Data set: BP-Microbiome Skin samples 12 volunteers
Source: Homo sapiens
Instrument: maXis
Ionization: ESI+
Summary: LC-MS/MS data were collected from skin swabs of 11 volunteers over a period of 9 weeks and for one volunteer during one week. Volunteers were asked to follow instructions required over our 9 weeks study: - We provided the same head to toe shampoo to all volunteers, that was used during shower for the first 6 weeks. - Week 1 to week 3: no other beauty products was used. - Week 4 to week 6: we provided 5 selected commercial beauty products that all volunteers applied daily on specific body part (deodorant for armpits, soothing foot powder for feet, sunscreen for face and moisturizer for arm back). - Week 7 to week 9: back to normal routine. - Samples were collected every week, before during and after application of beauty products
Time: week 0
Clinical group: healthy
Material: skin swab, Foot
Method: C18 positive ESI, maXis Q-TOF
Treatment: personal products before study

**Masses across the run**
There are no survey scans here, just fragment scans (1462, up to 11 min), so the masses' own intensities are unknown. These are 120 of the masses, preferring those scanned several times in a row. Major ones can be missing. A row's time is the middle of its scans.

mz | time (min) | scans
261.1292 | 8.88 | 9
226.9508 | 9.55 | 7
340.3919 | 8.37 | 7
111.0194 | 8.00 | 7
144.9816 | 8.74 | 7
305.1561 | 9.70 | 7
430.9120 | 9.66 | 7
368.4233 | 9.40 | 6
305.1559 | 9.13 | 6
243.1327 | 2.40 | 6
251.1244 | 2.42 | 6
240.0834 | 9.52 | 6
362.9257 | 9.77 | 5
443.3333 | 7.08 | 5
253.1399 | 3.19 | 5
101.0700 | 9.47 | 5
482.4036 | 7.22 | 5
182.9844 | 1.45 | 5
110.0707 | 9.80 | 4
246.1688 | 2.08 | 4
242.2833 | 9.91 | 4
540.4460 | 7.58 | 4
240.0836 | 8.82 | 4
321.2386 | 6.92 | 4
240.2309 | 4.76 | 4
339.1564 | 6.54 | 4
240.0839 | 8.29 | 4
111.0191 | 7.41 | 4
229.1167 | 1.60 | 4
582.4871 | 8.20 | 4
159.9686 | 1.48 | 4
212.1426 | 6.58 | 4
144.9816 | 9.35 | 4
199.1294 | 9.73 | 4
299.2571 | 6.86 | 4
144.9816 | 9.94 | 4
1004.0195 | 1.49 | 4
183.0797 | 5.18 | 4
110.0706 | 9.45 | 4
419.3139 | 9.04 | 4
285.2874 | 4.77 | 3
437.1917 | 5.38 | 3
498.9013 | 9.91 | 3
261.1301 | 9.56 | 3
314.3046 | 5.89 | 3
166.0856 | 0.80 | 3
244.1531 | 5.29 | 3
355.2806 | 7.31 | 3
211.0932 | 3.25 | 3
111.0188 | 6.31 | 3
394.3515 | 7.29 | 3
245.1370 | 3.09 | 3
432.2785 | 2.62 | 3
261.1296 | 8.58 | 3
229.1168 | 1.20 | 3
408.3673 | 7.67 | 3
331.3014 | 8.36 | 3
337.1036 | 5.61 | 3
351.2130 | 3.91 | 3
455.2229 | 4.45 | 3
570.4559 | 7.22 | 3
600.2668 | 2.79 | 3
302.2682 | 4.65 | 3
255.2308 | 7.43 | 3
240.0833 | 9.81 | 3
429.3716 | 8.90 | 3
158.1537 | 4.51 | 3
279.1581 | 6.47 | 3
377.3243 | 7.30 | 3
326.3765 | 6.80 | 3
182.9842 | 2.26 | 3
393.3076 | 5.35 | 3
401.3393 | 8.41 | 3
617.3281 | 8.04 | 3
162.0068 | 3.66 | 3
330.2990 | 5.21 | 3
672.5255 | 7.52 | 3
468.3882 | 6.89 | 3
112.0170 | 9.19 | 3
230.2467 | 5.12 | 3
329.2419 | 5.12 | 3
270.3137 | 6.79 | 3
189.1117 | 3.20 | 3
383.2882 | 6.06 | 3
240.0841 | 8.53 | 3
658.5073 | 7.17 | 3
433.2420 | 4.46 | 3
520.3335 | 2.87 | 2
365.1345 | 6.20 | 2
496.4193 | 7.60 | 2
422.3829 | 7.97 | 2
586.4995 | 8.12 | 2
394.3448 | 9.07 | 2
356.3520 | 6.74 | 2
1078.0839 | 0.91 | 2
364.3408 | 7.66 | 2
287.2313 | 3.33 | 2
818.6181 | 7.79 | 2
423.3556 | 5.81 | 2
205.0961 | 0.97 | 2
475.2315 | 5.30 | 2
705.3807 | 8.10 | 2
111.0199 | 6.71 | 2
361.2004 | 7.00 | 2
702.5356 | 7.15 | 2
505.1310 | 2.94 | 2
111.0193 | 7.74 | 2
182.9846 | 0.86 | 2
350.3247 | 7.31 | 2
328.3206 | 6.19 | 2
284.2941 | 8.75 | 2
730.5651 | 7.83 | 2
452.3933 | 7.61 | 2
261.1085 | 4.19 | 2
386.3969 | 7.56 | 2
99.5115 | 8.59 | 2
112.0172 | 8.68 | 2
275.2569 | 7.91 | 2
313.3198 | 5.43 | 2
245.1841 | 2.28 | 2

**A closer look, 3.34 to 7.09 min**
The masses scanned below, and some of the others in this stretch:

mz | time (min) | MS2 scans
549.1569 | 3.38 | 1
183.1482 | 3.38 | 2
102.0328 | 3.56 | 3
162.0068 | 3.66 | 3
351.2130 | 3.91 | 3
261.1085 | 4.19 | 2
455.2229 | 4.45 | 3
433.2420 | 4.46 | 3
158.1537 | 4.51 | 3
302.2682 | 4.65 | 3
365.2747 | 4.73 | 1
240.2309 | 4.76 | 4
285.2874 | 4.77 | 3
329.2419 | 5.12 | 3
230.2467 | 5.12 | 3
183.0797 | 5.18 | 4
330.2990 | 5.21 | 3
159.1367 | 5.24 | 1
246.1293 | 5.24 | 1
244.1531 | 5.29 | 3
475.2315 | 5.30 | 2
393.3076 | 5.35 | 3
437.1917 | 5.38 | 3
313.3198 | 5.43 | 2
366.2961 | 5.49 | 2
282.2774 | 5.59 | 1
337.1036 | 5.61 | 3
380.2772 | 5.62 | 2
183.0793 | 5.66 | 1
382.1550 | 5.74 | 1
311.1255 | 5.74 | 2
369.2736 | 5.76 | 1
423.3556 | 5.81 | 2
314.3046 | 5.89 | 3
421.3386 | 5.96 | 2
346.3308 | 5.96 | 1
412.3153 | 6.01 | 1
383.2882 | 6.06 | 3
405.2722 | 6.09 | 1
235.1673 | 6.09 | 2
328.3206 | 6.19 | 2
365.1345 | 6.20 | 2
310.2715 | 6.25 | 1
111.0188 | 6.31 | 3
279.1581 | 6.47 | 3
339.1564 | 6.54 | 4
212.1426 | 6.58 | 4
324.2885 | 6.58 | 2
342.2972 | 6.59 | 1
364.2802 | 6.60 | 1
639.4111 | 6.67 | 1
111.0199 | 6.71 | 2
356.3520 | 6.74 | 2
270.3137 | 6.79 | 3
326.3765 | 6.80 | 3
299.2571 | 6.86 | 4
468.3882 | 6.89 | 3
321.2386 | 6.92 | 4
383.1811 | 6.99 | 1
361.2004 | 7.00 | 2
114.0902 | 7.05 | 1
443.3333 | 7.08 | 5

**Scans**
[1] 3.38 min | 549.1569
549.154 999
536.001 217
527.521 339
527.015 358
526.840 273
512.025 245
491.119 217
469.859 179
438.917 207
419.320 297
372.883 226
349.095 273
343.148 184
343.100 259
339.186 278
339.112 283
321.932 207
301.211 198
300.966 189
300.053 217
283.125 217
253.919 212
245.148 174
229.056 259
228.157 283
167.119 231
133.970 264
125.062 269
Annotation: Tentative composition C24H30NaO13+. Another ion of the same compound would help confirm this. Some main peaks are unassigned, so the spectrum may be mixed.

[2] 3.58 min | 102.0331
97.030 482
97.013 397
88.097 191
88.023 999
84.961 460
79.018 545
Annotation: Unassigned.

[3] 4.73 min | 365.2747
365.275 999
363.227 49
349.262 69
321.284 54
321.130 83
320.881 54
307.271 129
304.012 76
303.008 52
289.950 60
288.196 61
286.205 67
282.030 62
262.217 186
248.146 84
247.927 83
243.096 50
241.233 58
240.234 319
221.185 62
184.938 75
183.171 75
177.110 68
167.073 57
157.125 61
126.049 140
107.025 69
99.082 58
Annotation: The ion is C19H38N2NaO3+. This scan alone may not settle the call.

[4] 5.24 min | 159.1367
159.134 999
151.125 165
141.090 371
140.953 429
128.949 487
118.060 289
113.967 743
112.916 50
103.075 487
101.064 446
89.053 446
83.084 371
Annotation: Neutral losses: C4H8 to 103.075. By mass alone: 83.084 C6H11+.

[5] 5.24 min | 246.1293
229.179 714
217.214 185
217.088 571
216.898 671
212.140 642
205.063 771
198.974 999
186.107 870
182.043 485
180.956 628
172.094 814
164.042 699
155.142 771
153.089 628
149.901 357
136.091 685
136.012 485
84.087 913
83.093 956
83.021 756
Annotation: Neutral losses: H2S to 212.140, C2H4O2 to 186.107.

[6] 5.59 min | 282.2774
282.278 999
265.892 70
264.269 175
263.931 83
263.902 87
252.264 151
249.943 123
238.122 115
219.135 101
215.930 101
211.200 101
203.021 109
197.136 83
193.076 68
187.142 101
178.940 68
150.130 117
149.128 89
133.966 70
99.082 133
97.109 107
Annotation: Tentative composition C18H36NO+. This scan alone may not settle the call.

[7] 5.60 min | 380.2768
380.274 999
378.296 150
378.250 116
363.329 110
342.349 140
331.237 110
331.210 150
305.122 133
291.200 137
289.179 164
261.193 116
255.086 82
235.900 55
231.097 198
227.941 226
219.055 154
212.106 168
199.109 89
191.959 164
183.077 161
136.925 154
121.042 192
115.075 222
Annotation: Tentative composition C20H39NNaO4+. Another ion of the same compound would help confirm this. Some main peaks are unassigned, so the spectrum may be mixed.

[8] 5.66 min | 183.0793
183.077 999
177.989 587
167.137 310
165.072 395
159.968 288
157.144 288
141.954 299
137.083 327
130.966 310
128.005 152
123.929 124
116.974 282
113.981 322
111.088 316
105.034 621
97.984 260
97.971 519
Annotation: Tentative composition C11H12NaO+. Another ion of the same compound would help confirm this. Some main peaks are unassigned, so the spectrum may be mixed.

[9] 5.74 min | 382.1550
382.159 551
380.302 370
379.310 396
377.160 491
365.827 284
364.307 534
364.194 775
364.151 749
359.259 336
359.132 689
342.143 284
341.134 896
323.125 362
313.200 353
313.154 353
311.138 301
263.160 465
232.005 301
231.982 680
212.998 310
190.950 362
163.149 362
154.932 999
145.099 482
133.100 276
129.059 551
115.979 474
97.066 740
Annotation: By mass alone: 163.149 C12H19+, 97.066 C6H9O+.

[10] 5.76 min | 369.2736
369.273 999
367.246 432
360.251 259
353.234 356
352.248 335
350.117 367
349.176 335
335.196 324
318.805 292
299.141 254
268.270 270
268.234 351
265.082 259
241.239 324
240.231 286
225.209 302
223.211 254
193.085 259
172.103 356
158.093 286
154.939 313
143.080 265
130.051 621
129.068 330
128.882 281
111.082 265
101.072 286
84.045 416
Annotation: Tentative composition C20H37N2O4+. This scan alone may not settle the call. Some main peaks are unassigned, so the spectrum may be mixed.

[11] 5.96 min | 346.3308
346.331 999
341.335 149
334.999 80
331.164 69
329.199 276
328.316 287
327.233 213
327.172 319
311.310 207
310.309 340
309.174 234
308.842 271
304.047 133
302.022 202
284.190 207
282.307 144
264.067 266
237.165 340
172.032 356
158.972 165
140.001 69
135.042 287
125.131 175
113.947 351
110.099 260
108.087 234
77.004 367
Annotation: Tentative composition C20H44NO3+. This scan alone may not settle the call. Some main peaks are unassigned, so the spectrum may be mixed.

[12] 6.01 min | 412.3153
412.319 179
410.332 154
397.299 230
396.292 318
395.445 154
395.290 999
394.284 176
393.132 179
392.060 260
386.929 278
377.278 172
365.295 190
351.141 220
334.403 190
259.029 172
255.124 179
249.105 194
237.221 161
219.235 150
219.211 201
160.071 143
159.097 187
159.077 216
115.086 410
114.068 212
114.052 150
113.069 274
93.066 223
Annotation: Tentative composition C22H42N3O4+.

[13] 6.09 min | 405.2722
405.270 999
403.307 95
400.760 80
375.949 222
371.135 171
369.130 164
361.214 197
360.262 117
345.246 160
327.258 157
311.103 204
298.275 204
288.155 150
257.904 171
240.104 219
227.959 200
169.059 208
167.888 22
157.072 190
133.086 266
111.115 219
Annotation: The ion is C21H38N2NaO4+. Another ion of the same compound would help confirm this.

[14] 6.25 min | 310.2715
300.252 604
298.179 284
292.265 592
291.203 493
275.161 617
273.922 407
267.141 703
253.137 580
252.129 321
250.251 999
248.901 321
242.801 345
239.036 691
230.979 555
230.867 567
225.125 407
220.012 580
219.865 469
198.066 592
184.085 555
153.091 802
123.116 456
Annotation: Tentative composition C19H36NO2+. This scan alone may not settle the call. Some main peaks are unassigned, so the spectrum may be mixed.

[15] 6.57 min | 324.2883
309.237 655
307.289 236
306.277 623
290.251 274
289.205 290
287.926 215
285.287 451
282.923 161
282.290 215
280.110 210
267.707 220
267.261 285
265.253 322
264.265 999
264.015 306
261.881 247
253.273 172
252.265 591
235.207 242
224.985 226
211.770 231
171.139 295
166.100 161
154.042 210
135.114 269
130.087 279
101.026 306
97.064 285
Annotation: The ion is C20H38NO2+. This scan alone may not settle the call. Some main peaks are unassigned, so the spectrum may be mixed.

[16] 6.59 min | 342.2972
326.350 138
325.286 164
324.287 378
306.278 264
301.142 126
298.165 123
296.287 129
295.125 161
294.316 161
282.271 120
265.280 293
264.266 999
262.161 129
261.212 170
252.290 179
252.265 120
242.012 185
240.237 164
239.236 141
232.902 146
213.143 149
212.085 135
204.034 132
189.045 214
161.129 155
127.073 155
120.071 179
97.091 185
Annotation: Tentative composition C20H40NO3+. Another ion of the same compound would help confirm this. Some main peaks are unassigned, so the spectrum may be mixed.

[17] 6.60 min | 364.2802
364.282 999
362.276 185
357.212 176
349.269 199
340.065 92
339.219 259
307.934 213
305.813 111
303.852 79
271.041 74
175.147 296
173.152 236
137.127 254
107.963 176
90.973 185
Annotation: The ion is C20H39NNaO3+. Another ion of the same compound would help confirm this. Some main peaks are unassigned, so the spectrum may be mixed.

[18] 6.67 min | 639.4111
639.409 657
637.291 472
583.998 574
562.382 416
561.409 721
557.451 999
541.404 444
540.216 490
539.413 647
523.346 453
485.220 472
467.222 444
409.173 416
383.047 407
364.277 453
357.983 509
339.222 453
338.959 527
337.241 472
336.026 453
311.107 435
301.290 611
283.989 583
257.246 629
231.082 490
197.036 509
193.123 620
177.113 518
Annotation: Tentative composition C33H60NaO10+. Another ion of the same compound would help confirm this.

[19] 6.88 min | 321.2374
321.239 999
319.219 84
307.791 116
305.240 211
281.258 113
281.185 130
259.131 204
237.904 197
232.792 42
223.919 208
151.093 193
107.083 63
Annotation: Tentative composition C18H34NaO3+. Another ion of the same compound would help confirm this.

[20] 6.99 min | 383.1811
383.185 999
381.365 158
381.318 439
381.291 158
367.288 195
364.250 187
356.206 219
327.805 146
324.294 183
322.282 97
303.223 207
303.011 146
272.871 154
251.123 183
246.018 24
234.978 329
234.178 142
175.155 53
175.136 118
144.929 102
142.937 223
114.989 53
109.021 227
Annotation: Tentative composition C21H28NaO5+. Another ion of the same compound would help confirm this. Some main peaks are unassigned, so the spectrum may be mixed.

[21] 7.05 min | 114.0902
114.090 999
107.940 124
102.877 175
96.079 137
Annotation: The ion is C6H12NO+. This scan alone may not settle the call.

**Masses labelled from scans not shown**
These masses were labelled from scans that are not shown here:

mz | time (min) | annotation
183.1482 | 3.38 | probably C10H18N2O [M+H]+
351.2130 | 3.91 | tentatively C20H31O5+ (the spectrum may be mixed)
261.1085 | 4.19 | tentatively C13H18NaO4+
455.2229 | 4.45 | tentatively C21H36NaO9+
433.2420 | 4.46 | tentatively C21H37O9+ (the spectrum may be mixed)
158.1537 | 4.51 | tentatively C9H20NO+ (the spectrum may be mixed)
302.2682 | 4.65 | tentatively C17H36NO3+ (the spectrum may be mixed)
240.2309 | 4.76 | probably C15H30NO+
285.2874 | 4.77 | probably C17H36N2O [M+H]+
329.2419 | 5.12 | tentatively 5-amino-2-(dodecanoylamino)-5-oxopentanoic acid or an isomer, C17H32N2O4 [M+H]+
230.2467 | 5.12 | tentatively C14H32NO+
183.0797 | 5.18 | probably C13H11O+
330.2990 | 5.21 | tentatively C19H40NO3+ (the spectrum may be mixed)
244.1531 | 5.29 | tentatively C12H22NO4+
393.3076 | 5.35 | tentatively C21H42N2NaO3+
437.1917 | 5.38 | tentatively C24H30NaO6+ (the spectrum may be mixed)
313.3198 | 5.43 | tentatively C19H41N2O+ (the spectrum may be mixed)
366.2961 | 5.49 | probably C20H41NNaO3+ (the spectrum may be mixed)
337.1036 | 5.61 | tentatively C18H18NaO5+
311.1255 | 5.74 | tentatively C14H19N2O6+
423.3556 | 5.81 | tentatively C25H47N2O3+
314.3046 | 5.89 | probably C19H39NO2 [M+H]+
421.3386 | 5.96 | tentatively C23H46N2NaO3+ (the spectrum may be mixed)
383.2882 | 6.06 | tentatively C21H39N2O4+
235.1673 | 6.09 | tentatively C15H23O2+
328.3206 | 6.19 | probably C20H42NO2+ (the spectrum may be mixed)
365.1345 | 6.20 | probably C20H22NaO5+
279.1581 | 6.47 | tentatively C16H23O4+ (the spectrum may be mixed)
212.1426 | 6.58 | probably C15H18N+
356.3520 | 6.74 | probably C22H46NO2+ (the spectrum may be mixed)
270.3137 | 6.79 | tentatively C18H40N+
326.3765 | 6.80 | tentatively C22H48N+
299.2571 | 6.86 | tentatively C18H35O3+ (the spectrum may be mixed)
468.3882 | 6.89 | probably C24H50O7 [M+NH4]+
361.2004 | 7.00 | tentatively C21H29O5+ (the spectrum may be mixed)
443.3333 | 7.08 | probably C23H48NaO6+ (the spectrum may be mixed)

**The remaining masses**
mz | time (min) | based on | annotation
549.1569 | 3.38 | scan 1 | tentatively C24H30NaO13+ (the spectrum may be mixed)
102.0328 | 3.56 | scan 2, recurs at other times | unknown (perhaps background, or a peak's tail)
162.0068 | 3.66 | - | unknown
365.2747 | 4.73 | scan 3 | probably C19H38N2NaO3+
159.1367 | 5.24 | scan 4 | unknown
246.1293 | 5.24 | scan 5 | unknown
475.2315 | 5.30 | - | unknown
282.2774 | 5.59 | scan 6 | tentatively C18H36NO+
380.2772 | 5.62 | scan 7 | tentatively C20H39NNaO4+ (the spectrum may be mixed)
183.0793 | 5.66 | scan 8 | tentatively C11H12NaO+ (the spectrum may be mixed)
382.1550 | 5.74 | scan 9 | unknown
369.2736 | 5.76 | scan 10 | tentatively C20H37N2O4+ (the spectrum may be mixed)
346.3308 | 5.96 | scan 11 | tentatively C20H44NO3+ (the spectrum may be mixed)
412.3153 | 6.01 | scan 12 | tentatively C22H42N3O4+
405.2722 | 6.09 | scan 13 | probably C21H38N2NaO4+
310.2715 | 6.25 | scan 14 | tentatively C19H36NO2+ (the spectrum may be mixed)
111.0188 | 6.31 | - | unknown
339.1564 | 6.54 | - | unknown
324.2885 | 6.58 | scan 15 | probably C20H38NO2+ (the spectrum may be mixed)
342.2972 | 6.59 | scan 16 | tentatively C20H40NO3+ (the spectrum may be mixed)
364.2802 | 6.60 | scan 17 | probably C20H39NNaO3+ (the spectrum may be mixed)
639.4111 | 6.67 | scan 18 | tentatively C33H60NaO10+
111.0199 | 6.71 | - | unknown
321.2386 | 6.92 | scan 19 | tentatively C18H34NaO3+
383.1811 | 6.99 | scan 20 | tentatively C21H28NaO5+ (the spectrum may be mixed)
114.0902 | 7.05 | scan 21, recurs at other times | probably C6H12NO+ (perhaps background, or a peak's tail)